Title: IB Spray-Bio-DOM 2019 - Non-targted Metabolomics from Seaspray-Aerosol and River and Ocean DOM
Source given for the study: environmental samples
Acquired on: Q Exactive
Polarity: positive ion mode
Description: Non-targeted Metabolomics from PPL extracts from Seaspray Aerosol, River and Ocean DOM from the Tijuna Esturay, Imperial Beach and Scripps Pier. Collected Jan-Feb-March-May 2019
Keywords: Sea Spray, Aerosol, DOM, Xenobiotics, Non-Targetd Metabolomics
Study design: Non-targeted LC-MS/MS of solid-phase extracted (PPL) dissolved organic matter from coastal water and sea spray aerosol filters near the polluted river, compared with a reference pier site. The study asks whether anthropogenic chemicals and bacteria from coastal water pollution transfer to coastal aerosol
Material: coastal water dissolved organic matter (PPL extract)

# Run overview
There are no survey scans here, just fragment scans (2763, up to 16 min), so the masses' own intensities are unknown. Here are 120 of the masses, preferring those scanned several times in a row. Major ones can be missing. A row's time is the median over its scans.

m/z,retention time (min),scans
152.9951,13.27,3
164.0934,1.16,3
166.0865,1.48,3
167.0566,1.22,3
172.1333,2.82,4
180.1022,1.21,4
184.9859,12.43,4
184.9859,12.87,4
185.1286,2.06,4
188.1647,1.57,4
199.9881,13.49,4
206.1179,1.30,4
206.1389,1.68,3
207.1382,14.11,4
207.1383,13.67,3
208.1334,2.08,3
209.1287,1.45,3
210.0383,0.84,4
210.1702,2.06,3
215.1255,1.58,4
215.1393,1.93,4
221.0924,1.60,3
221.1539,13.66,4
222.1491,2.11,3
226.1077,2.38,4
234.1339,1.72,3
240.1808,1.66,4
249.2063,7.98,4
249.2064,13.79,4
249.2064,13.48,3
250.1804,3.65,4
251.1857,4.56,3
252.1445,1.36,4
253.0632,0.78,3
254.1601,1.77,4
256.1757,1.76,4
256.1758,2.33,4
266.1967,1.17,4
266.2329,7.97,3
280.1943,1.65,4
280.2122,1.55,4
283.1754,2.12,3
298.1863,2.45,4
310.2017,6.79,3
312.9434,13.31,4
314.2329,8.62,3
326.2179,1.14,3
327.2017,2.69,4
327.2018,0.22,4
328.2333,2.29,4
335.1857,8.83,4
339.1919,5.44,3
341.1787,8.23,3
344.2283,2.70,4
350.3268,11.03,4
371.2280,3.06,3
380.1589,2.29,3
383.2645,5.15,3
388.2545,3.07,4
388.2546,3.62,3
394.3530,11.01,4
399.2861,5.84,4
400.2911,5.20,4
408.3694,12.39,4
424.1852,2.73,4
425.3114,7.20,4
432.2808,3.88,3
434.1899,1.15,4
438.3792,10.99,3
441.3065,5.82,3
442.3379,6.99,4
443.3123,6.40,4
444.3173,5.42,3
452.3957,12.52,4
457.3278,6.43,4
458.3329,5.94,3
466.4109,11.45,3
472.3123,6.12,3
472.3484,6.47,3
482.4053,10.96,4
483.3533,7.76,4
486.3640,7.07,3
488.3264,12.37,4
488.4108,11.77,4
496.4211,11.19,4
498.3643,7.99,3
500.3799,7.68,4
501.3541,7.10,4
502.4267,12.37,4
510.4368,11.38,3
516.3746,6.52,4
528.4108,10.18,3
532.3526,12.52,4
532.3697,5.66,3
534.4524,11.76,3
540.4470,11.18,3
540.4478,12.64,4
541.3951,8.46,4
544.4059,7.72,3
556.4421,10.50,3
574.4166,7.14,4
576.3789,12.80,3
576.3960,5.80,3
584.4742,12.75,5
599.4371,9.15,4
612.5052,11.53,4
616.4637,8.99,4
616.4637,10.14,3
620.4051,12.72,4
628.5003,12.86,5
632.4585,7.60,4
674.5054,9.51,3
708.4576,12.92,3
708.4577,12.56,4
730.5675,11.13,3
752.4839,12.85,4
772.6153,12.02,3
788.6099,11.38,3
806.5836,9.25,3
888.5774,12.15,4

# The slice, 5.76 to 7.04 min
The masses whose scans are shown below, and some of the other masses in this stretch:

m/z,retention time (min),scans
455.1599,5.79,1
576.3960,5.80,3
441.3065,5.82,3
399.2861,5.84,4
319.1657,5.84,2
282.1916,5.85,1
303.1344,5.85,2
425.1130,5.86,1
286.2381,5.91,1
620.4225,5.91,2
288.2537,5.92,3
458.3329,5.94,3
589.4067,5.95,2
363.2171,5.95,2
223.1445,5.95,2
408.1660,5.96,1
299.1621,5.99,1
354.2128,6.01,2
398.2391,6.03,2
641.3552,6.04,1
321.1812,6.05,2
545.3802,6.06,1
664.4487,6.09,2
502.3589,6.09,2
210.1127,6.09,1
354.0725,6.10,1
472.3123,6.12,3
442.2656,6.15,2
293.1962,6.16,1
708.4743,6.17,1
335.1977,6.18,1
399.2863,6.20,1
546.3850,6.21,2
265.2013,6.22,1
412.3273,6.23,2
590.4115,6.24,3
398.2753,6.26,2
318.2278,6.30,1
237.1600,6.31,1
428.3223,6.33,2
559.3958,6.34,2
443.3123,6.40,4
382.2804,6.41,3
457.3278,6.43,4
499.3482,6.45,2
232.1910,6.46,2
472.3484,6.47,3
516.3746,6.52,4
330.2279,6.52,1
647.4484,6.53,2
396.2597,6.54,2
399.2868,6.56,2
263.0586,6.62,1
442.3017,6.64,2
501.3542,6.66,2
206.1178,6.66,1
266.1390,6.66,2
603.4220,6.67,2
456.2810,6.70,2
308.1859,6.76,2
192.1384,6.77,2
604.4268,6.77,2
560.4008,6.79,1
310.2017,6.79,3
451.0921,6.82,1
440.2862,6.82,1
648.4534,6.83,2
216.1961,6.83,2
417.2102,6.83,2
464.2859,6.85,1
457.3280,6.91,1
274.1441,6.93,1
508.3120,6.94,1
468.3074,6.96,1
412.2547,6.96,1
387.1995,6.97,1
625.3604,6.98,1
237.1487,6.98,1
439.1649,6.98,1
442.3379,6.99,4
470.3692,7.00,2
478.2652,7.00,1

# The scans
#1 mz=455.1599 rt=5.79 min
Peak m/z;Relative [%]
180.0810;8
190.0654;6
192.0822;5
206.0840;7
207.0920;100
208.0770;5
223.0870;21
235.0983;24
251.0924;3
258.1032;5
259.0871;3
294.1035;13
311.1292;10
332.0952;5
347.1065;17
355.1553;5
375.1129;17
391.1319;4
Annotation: C22H24ClN6O3+; most likely C22H23ClN6O3 as [M+H]+. No structure assigned.
Possible structures for C22H23ClN6O3 [M+H]+ (probability):
CC(O)CC(O)c1nc(Cl)c(CO)n1Cc1ccc(-c2ccccc2-c2nn[nH]n2)cc1 (in silico), p=17%
something else, p=83%
Peak assignments:
375.1129 C20H16ClN6+
355.1553 C22H19N4O+
347.1065 C20H16ClN4+
332.0952 C20H15ClN3+
311.1292 C20H15N4+
294.1035 C20H12N3+
258.1032 C17H12N3+
235.0983 C14H11N4+
223.0870 C14H11N2O+
207.0920 C14H11N2+
190.0654 C14H8N+
180.0810 C13H10N+

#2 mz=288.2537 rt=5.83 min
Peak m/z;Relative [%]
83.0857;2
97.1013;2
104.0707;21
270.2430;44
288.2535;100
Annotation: C16H34NO3+; most likely C16H33NO3 as [M+H]+. No structure assigned.
Possible structures for C16H33NO3 [M+H]+ (probability):
carboxymethyl-(2-hydroxydodecyl)-dimethylazanium, CCCCCCCCCCC(O)C[N+](C)(C)CC(=O)[O-], p=30%
something else, p=70%
Peak assignments:
288.2535 precursor
270.2430 C16H32NO2+ (loss of H2O)
104.0707 C4H10NO2+
97.1013 C7H13+
83.0857 C6H11+

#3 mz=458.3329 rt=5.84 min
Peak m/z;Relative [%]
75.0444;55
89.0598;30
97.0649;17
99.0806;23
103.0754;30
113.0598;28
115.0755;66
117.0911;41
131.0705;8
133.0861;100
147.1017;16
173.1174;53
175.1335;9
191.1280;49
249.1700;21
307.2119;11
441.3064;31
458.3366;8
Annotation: C21H48NO9+; most likely C21H44O9 as [M+NH4]+. No structure assigned.
Peak assignments:
458.3366 precursor
441.3064 C21H45O9+ (loss of NH3)
249.1700 C12H25O5+
191.1280 C9H19O4+
175.1335 C9H19O3+
173.1174 C9H17O3+
147.1017 C7H15O3+
131.0705 C6H11O3+
117.0911 C6H13O2+
115.0755 C6H11O2+
113.0598 C6H9O2+
103.0754 C5H11O2+
99.0806 C6H11O+
97.0649 C6H9O+
89.0598 C4H9O2+
75.0444 C3H7O2+

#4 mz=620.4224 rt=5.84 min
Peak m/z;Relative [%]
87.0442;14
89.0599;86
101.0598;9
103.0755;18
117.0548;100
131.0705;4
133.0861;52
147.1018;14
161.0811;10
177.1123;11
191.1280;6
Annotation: C28H62NO13+; most likely C28H58O13 as [M+NH4]+. No structure assigned.
Peak assignments:
191.1280 C9H19O4+
177.1123 C8H17O4+
161.0811 C7H13O4+
147.1018 C7H15O3+
131.0705 C6H11O3+
117.0548 C5H9O3+
103.0755 C5H11O2+
101.0598 C5H9O2+
89.0599 C4H9O2+
87.0442 C4H7O2+

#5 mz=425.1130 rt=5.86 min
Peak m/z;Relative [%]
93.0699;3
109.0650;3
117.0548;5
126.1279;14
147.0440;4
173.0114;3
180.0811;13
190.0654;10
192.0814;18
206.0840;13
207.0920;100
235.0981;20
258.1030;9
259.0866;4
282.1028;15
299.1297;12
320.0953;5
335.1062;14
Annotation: Tentative formulas, best first: C17H21N4O7S+, score 0.67. Top candidate: [M+H]+ of C17H20N4O7S. Under C17H21N4O7S+: fragments: 335.1062 C16H19N2O4S+, 320.0953 C16H18NO4S+, 259.0866 C9H15N4O3S+, 235.0981 C14H11N4+, 192.0814 C14H10N+, 126.1279 C8H16N+, 117.0548 C5H9O3+.

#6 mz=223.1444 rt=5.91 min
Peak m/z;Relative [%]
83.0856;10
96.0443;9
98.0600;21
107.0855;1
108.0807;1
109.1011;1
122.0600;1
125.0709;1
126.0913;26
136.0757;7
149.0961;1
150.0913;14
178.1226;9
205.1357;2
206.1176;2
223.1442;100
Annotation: Composition C12H19N2O2+; not identified further.
Peak assignments:
223.1442 precursor
206.1176 C12H16NO2+ (loss of NH3)
178.1226 C11H16NO+ (loss of CH3NO)
150.0913 C9H12NO+ (loss of C3H7NO)
136.0757 C8H10NO+ (loss of C4H9NO)
126.0913 C7H12NO+ (loss of C5H7NO)
125.0709 C6H9N2O+ (loss of C6H10O)
122.0600 C7H8NO+
109.1011 C8H13+
108.0807 C7H10N+
107.0855 C8H11+
98.0600 C5H8NO+
96.0443 C5H6NO+
83.0856 C6H11+

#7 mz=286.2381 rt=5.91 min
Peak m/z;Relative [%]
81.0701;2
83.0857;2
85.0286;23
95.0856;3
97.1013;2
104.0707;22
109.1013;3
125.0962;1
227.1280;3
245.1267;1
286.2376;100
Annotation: Ion C16H32NO3+; neutral C16H31NO3, RDBE 2; structure open.
Peak assignments:
286.2376 precursor
109.1013 C8H13+
104.0707 C4H10NO2+
97.1013 C7H13+
95.0856 C7H11+
85.0286 C4H5O2+
83.0857 C6H11+
81.0701 C6H9+

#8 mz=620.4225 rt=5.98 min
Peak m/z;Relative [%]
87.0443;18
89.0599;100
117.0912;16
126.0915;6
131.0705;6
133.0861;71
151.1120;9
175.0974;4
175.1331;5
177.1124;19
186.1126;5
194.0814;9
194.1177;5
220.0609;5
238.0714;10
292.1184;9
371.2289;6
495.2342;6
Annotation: Tentatively OCCOCCOCCOCCOCCOCCCCOCCCCOCCOCCOCCOCCOCCO or a related isomer (C28H58O13, [M+NH4]+).
Peak assignments:
371.2289 C16H35O9+
292.1184 C15H18NO5+
238.0714 C11H12NO5+
220.0609 C11H10NO4+
194.1177 C11H16NO2+
194.0814 C10H12NO3+
186.1126 C9H16NO3+
177.1124 C8H17O4+
175.1331 C9H19O3+
175.0974 C8H15O4+
151.1120 C10H15O+
131.0705 C6H11O3+
117.0912 C6H13O2+
89.0599 C4H9O2+
87.0443 C4H7O2+

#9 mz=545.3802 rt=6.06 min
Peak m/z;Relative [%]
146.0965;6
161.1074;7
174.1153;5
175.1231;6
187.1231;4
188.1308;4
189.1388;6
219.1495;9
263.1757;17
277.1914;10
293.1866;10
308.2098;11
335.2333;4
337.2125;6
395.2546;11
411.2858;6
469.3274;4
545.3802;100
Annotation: Low-mass fragments fit 161.1074 C10H13N2+, 146.0965 C10H12N+.

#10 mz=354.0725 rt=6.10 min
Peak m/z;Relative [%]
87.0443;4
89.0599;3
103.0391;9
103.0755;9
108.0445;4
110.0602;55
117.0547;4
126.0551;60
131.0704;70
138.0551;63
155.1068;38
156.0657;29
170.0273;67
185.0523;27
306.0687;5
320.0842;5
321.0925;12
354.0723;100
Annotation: Likely 4'-O-Demethyl pantoprazole sulfide, COc1c(CSc2nc3ccc(OC(F)F)cc3[nH]2)[nH]ccc1=O or a close isomer (C15H13F2N3O3S, [M+H]+).
Possible structures for C15H13F2N3O3S [M+H]+ (probability):
4'-O-Demethyl pantoprazole sulfide, COc1c(CSc2nc3ccc(OC(F)F)cc3[nH]2)[nH]ccc1=O, p=38%
something else, p=62%
Peak assignments:
354.0723 precursor
321.0925 C15H13F2N3O3+•
320.0842 C15H12F2N3O3+ (loss of H2S)
306.0687 C14H10F2N3O3+ (loss of CH4S)
185.0523 C8H7F2N2O+
170.0273 C7H8NO2S+
138.0551 C7H8NO2+
131.0704 C6H11O3+
126.0551 C6H8NO2+
117.0547 C5H9O3+
110.0602 C6H8NO+
108.0445 C6H6NO+
103.0755 C5H11O2+
103.0391 C4H7O3+
87.0443 C4H7O2+

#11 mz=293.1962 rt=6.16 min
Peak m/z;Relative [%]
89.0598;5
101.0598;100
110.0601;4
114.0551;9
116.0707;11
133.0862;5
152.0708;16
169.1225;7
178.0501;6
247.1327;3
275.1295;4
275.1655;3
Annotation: C14H29O6+; most likely C14H28O6 as [M+H]+. No structure assigned. This scan alone may not settle the call.
Peak assignments:
101.0598 C5H9O2+
89.0598 C4H9O2+

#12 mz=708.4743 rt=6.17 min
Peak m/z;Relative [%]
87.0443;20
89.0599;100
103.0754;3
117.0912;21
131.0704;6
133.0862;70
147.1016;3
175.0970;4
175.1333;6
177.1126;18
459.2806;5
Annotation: C32H70NO15+; most likely C32H66O15 as [M+NH4]+. No structure assigned.
Peak assignments:
459.2806 C20H43O11+
177.1126 C8H17O4+
175.1333 C9H19O3+
175.0970 C8H15O4+
131.0704 C6H11O3+
117.0912 C6H13O2+
89.0599 C4H9O2+
87.0443 C4H7O2+

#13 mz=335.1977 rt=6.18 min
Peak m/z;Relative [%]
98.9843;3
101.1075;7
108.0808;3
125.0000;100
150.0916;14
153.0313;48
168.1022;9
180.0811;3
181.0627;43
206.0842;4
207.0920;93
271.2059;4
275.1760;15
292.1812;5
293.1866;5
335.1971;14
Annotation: Losses from the precursor: C2H4O2 to 275.1760. Low-mass fragments fit 168.1022 C9H14NO2+, 150.0916 C9H12NO+, 101.1075 C5H13N2+.

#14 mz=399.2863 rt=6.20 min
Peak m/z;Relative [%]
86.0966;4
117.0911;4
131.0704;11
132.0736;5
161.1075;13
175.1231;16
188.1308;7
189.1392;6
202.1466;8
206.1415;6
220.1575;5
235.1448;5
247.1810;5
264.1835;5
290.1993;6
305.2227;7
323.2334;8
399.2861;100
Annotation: Low-mass fragments fit 161.1075 C10H13N2+, 131.0704 C6H11O3+, 117.0911 C6H13O2+, 86.0966 C5H12N+. Possible markers: 86.0966 (leucine or isoleucine immonium). Tentative formulas, best first: C21H39N2O5+, score 0.09.

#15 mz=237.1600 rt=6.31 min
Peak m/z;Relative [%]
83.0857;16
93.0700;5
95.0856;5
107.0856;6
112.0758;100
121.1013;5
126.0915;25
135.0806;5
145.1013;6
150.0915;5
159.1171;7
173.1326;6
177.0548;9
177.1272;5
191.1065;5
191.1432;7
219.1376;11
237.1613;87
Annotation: Ion formula probably C13H21N2O2+.
Peak assignments:
237.1613 precursor
191.1065 C12H15O2+ (loss of CH6N2)
177.1272 C12H17O+ (loss of CH4N2O)
159.1171 C12H15+ (loss of CH6N2O2)
150.0915 C9H12NO+ (loss of C4H9NO)
145.1013 C11H13+ (loss of C2H8N2O2)
135.0806 C9H11O+
126.0915 C7H12NO+
121.1013 C9H13+
112.0758 C6H10NO+
107.0856 C8H11+
95.0856 C7H11+
93.0700 C7H9+
83.0857 C6H11+

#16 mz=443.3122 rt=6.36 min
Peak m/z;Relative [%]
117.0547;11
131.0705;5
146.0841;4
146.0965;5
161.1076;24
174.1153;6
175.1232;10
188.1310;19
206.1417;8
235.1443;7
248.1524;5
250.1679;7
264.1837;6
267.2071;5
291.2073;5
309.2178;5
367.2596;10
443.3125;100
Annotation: Tentative formulas, best first: C23H43N2O6+, score 0.50. Under C23H43N2O6+: fragment formulas: 367.2596 C20H35N2O4+, 309.2178 C17H29N2O3+, 267.2071 C15H27N2O2+, 235.1443 C13H19N2O2+, 175.1232 C11H15N2+, 161.1076 C10H13N2+, 146.0965 C10H12N+, 131.0705 C6H11O3+, 117.0547 C5H9O3+.

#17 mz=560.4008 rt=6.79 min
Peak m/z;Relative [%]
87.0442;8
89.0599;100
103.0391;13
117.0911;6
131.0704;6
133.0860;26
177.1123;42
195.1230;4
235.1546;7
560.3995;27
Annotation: C26H58NO11+; most likely C26H54O11 as [M+NH4]+. No structure assigned. Likely class: Organooxygen compounds.
Possible structures for C26H54O11 [M+NH4]+ (probability):
CC(CO)OCC(C)OCC(C)OCC(C)OCC(C)OCC(C)OCCOCCOCCOCCO (in silico), p=12%
CC(O)COC(C)COC(C)COC(C)COC(C)COC(C)COCCOCCOCCOCCO (in silico), p=4%
something else, p=84%
Peak assignments:
560.3995 precursor
235.1546 C11H23O5+
177.1123 C8H17O4+
131.0704 C6H11O3+
117.0911 C6H13O2+
103.0391 C4H7O3+
89.0599 C4H9O2+
87.0442 C4H7O2+

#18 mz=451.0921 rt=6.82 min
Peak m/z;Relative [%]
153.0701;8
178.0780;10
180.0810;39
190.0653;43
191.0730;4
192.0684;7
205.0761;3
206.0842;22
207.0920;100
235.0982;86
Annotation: Tentative formulas, best first: C18H19N4O8S+, score 0.52. Top candidate: [M+H]+ of C18H18N4O8S.

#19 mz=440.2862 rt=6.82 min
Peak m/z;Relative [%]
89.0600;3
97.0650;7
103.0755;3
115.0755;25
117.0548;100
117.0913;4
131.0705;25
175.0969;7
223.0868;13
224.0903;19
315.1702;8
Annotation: C20H42NO9+; most likely C20H38O9 as [M+NH4]+. No structure assigned.
Peak assignments:
175.0969 C8H15O4+
131.0705 C6H11O3+
117.0548 C5H9O3+
115.0755 C6H11O2+
97.0650 C6H9O+

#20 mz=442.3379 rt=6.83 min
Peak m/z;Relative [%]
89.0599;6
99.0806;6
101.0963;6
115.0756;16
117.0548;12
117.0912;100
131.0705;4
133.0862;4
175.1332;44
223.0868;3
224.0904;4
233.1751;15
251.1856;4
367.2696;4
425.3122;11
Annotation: Tentatively PPG (7), CC(O)COC(C)COC(C)COC(C)COC(C)COC(C)COC(C)CO (C21H44O8, [M+NH4]+). Likely class: Organooxygen compounds.
Possible structures for C21H44O8 [M+NH4]+ (probability):
PPG (7), CC(O)COC(C)COC(C)COC(C)COC(C)COC(C)COC(C)CO, p=66%
CC(O)COCC(C)OCC(C)OCC(C)OCC(C)OCC(C)OCC(C)O, p=4%
something else, p=30%
Peak assignments:
425.3122 C21H45O8+ (loss of NH3)
367.2696 C18H39O7+ (loss of C3H9NO)
233.1751 C12H25O4+
175.1332 C9H19O3+
131.0705 C6H11O3+
117.0912 C6H13O2+
117.0548 C5H9O3+
115.0756 C6H11O2+
101.0963 C6H13O+
99.0806 C6H11O+
89.0599 C4H9O2+

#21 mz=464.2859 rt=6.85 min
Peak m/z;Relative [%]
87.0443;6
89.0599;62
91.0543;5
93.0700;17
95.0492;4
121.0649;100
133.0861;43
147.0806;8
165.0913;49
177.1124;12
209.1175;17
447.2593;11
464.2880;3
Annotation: Tentatively OCCOCCOCCOCCOCCOCCOCCOCCOc1ccccc1 (C22H38O9, [M+NH4]+).
Possible structures for C22H38O9 [M+NH4]+ (probability):
OCCOCCOCCOCCOCCOCCOCCOCCOc1ccccc1, p=68%
something else, p=32%
Peak assignments:
464.2880 precursor
447.2593 C22H39O9+ (loss of NH3)
209.1175 C12H17O3+
177.1124 C8H17O4+
165.0913 C10H13O2+
147.0806 C10H11O+
121.0649 C8H9O+
95.0492 C6H7O+
93.0700 C7H9+
91.0543 C7H7+
89.0599 C4H9O2+
87.0443 C4H7O2+

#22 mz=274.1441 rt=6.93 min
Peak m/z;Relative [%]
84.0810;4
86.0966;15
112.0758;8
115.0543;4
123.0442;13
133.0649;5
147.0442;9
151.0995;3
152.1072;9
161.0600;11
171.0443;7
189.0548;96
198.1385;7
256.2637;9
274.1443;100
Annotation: Tentatively O=C(C=CC=Cc1ccc(O)c(O)c1)N1CCCCC1 (C16H19NO3, [M+H]+).
Possible structures for C16H19NO3 [M+H]+ (probability):
O=C(C=CC=Cc1ccc(O)c(O)c1)N1CCCCC1, p=64%
something else, p=36%
Peak assignments:
274.1443 precursor
189.0548 C11H9O3+ (loss of C5H11N)
171.0443 C11H7O2+
161.0600 C10H9O2+
152.1072 C9H14NO+
147.0442 C9H7O2+
133.0649 C9H9O+
123.0442 C7H7O2+
115.0543 C9H7+
112.0758 C6H10NO+
86.0966 C5H12N+

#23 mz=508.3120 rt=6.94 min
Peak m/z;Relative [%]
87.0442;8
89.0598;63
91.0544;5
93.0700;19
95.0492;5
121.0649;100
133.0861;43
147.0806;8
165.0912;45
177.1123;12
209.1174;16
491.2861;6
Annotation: [M+NH4]+ of C24H42O10, probably OCCOCCOCCOCCOCCOCCOCCOCCOCCOc1ccccc1.
Possible structures for C24H42O10 [M+NH4]+ (probability):
OCCOCCOCCOCCOCCOCCOCCOCCOCCOc1ccccc1, p=76%
something else, p=24%
Peak assignments:
491.2861 C24H43O10+ (loss of NH3)
209.1174 C12H17O3+ (*CCOCCOCCOc1ccccc1)
177.1123 C8H17O4+ (*CCOCCOCCOCCO)
165.0912 C10H13O2+ (*CCOCCOc1ccccc1)
147.0806 C10H11O+
121.0649 C8H9O+ (*CCOc1ccccc1)
95.0492 C6H7O+ (*Oc1ccccc1)
93.0700 C7H9+
91.0544 C7H7+
89.0598 C4H9O2+ (*CCOCCO)
87.0442 C4H7O2+

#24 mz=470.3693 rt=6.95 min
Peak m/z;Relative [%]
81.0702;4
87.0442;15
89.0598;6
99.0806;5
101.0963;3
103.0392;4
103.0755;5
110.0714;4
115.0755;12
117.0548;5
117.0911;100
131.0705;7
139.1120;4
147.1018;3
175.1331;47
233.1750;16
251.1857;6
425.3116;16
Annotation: C23H52NO8+; most likely C23H48O8 as [M+NH4]+. No structure assigned. This scan alone may not settle the call.
Possible structures for C23H48O8 [M+NH4]+ (probability):
CCOC(C)COC(C)COC(C)COC(C)COC(C)COC(C)COC(C)CO, p=21%
CCOCC(C)OCC(C)OCC(C)OCC(C)OCC(C)OCC(C)OCC(C)O, p=20%
something else, p=59%
Peak assignments:
425.3116 C21H45O8+ (loss of C2H7N)
251.1857 C12H27O5+
233.1750 C12H25O4+
175.1331 C9H19O3+
131.0705 C6H11O3+
117.0911 C6H13O2+
117.0548 C5H9O3+
115.0755 C6H11O2+
103.0755 C5H11O2+
99.0806 C6H11O+
89.0598 C4H9O2+
87.0442 C4H7O2+

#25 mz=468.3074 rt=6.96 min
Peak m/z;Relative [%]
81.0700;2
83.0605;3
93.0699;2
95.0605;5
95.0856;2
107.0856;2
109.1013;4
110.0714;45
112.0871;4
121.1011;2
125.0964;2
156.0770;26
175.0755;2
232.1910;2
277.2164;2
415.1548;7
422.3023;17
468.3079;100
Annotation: Composition C24H42N3O6+; not identified further.
Possible structures for C24H41N3O6 [M+H]+ (probability):
O=C(O)CCCCCCCCCCCCCCCC(O)C(=O)NC(Cc1cnc[nH]1)C(=O)O (in silico), p=10%
CCCCCCCCC1OOC(CCCCCCCC(=O)NC(Cc2cnc[nH]2)C(=O)O)O1 (in silico), p=5%
something else, p=85%
Peak assignments:
468.3079 precursor
422.3023 C23H40N3O4+ (loss of CH2O2)
277.2164 C18H29O2+
232.1910 C12H26NO3+
156.0770 C6H10N3O2+
125.0964 C8H13O+
112.0871 C5H10N3+
110.0714 C5H8N3+
109.1013 C8H13+
107.0856 C8H11+
95.0856 C7H11+
95.0605 C5H7N2+
93.0699 C7H9+
83.0605 C4H7N2+
81.0700 C6H9+

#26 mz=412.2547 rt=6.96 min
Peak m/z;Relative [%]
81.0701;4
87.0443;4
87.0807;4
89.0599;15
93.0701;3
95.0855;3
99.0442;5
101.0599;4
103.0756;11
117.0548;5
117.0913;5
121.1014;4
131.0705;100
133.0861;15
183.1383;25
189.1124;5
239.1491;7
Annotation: C18H38NO9+; most likely C18H34O9 as [M+NH4]+. No structure assigned. This scan alone may not settle the call.
Possible structures for C18H34O9 [M+NH4]+ (probability):
C=CCOCCOCCOCCOCCOCCOCCOCC(=O)OC, p=9%
C=CCOCCOCCOCCOCCOCCOCCOCCC(=O)O, p=3%
something else, p=88%
Peak assignments:
239.1491 C10H23O6+
189.1124 C9H17O4+
183.1383 C11H19O2+
131.0705 C6H11O3+
117.0913 C6H13O2+
117.0548 C5H9O3+
103.0756 C5H11O2+
99.0442 C5H7O2+
89.0599 C4H9O2+
87.0807 C5H11O+
81.0701 C6H9+

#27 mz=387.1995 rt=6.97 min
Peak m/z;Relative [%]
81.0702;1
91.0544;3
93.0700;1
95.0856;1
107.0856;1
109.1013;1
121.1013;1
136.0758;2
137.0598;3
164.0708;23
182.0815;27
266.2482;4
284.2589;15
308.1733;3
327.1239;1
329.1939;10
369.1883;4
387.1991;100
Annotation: Composition C17H32NaO8+; not identified further. Another ion of the same compound would help confirm this.

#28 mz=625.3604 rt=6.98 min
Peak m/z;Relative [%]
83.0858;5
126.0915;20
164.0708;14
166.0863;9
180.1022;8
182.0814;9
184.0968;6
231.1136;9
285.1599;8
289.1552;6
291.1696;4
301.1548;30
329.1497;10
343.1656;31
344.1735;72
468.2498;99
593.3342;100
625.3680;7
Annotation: C34H49N4O7+; most likely C34H48N4O7 as [M+H]+. No structure assigned.
Peak assignments:
593.3342 C33H45N4O6+ (loss of CH4O)
468.2498 C26H34N3O5+
344.1735 C19H24N2O4+•
343.1656 C19H23N2O4+
329.1497 C18H21N2O4+
301.1548 C17H21N2O3+
289.1552 C16H21N2O3+
285.1599 C17H21N2O2+
231.1136 C13H15N2O2+
184.0968 C9H14NO3+
182.0814 C9H12NO3+
180.1022 C10H14NO2+
166.0863 C9H12NO2+
164.0708 C9H10NO2+
126.0915 C7H12NO+
83.0858 C6H11+

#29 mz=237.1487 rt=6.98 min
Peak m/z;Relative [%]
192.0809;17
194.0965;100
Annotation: Composition C14H21O3+; not identified further. This scan alone may not settle the call. Some main peaks are unassigned, so the spectrum may be mixed.

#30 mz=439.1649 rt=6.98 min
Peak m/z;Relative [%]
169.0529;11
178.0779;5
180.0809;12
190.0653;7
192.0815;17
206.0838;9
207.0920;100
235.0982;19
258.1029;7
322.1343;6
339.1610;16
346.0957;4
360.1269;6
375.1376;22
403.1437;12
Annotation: C22H24ClN6O2+; most likely C22H23ClN6O2 as [M+H]+. No structure assigned.
Possible structures for C22H23ClN6O2 [M+H]+ (probability):
CCCC(O)c1nc(Cl)c(CO)n1Cc1ccc(-c2ccccc2-c2nn[nH]n2)cc1, p=16%
CC(O)CCc1nc(Cl)c(CO)n1Cc1ccc(-c2ccccc2-c2nn[nH]n2)cc1, p=14%
something else, p=70%
Peak assignments:
403.1437 C22H20ClN6+ (loss of 2 H2O)
339.1610 C22H19N4+
258.1029 C17H12N3+
235.0982 C14H11N4+
207.0920 C14H11N2+
192.0815 C14H10N+
190.0653 C14H8N+
180.0809 C13H10N+
169.0529 C8H10ClN2+

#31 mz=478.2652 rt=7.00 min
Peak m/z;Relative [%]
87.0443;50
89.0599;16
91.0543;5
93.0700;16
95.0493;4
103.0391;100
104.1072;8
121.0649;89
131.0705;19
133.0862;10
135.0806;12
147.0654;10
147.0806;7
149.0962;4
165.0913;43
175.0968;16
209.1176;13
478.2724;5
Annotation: Composition C22H40NO10+; not identified further.
Peak assignments:
209.1176 C12H17O3+
175.0968 C8H15O4+
165.0913 C10H13O2+
149.0962 C10H13O+
147.0806 C10H11O+
147.0654 C6H11O4+
135.0806 C9H11O+
131.0705 C6H11O3+
121.0649 C8H9O+
103.0391 C4H7O3+
95.0493 C6H7O+
93.0700 C7H9+
91.0543 C7H7+
89.0599 C4H9O2+
87.0443 C4H7O2+

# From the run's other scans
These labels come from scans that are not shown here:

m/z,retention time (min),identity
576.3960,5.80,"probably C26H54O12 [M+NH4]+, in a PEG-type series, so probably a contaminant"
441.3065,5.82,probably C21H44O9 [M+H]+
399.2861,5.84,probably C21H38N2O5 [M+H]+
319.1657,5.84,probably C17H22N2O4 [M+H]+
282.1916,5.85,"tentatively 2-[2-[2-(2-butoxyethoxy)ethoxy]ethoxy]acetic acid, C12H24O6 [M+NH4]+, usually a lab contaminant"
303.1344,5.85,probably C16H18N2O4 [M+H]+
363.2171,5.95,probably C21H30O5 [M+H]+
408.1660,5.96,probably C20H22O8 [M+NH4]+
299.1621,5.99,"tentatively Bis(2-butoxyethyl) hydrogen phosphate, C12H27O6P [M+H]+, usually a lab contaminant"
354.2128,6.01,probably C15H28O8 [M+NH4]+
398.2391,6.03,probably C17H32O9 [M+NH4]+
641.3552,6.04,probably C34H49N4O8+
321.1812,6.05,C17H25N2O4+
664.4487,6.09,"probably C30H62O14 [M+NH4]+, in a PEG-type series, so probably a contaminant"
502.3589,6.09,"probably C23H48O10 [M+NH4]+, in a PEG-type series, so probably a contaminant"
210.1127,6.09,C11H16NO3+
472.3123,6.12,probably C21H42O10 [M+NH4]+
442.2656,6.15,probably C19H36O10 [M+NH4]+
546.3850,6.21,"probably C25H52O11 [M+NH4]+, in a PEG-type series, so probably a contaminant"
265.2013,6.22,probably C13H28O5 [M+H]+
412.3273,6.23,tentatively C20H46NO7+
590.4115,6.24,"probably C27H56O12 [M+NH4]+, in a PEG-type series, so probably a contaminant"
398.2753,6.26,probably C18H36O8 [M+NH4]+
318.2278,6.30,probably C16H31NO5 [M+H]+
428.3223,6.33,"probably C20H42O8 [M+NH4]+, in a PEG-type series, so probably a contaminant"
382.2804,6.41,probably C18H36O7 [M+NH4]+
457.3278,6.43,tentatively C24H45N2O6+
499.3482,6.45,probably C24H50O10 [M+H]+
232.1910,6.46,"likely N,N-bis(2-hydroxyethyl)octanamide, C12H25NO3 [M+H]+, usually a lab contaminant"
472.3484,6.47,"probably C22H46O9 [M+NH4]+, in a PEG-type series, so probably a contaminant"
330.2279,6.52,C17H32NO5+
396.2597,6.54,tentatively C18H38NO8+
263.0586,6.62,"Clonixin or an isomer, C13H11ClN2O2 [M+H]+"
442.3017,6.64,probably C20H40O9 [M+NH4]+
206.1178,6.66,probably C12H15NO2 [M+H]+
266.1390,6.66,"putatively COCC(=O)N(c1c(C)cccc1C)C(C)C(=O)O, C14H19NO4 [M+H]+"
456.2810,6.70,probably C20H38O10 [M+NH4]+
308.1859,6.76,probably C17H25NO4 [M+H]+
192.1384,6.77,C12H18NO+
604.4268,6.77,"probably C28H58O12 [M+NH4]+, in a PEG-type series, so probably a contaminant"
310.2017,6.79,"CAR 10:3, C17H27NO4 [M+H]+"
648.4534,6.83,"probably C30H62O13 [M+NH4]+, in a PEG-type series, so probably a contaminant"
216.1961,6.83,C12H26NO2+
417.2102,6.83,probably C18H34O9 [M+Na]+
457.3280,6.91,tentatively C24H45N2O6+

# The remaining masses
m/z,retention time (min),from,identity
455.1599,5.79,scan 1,probably C22H23ClN6O3 [M+H]+
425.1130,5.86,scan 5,not assigned
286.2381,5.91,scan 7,C16H32NO3+
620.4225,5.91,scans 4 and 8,"tentatively OCCOCCOCCOCCOCCOCCCCOCCCCOCCOCCOCCOCCOCCO or an isomer, C28H58O13 [M+NH4]+, usually a lab contaminant"
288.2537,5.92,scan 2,probably C16H33NO3 [M+H]+
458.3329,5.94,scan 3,"probably C21H44O9 [M+NH4]+, in a PEG-type series, so probably a contaminant"
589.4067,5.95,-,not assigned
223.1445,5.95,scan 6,C12H19N2O2+
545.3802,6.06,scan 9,not assigned
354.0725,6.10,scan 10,"likely 4'-O-Demethyl pantoprazole sulfide or an isomer, C15H13F2N3O3S [M+H]+"
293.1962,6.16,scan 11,probably C14H28O6 [M+H]+
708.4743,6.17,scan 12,"probably C32H66O15 [M+NH4]+, in a PEG-type series, so probably a contaminant"
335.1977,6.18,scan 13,not assigned
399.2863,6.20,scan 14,not assigned
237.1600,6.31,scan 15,tentatively C13H21N2O2+
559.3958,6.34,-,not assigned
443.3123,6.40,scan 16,not assigned
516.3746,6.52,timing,probably [M+NH4]+ of the molecule that gives 499.3482 (C24H50O10)
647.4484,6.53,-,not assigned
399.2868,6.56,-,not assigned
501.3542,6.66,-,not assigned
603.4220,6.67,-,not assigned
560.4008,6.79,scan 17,"probably C26H54O11 [M+NH4]+, in a PEG-type series, so probably a contaminant"
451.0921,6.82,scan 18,not assigned
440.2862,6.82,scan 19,probably C20H38O9 [M+NH4]+
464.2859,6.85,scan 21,"tentatively OCCOCCOCCOCCOCCOCCOCCOCCOc1ccccc1, C22H38O9 [M+NH4]+, usually a lab contaminant"
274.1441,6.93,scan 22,"tentatively O=C(C=CC=Cc1ccc(O)c(O)c1)N1CCCCC1, C16H19NO3 [M+H]+"
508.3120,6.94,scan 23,"likely OCCOCCOCCOCCOCCOCCOCCOCCOCCOc1ccccc1, C24H42O10 [M+NH4]+, usually a lab contaminant"
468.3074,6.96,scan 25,C24H42N3O6+
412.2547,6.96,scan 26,probably C18H34O9 [M+NH4]+
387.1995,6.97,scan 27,probably C17H32NaO8+
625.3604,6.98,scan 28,probably C34H48N4O7 [M+H]+
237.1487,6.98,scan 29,probably C14H21O3+ (the spectrum may be mixed)
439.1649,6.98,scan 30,probably C22H23ClN6O2 [M+H]+
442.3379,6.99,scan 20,"tentatively PPG (7), C21H44O8 [M+NH4]+, usually a lab contaminant"
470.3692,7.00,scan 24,probably C23H48O8 [M+NH4]+
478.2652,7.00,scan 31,C22H40NO10+

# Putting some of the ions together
- At 6.45 min, 2 masses probably come from one molecule, C24H50O10: 499.3482 [M+H]+ and 516.3746 [M+NH4]+.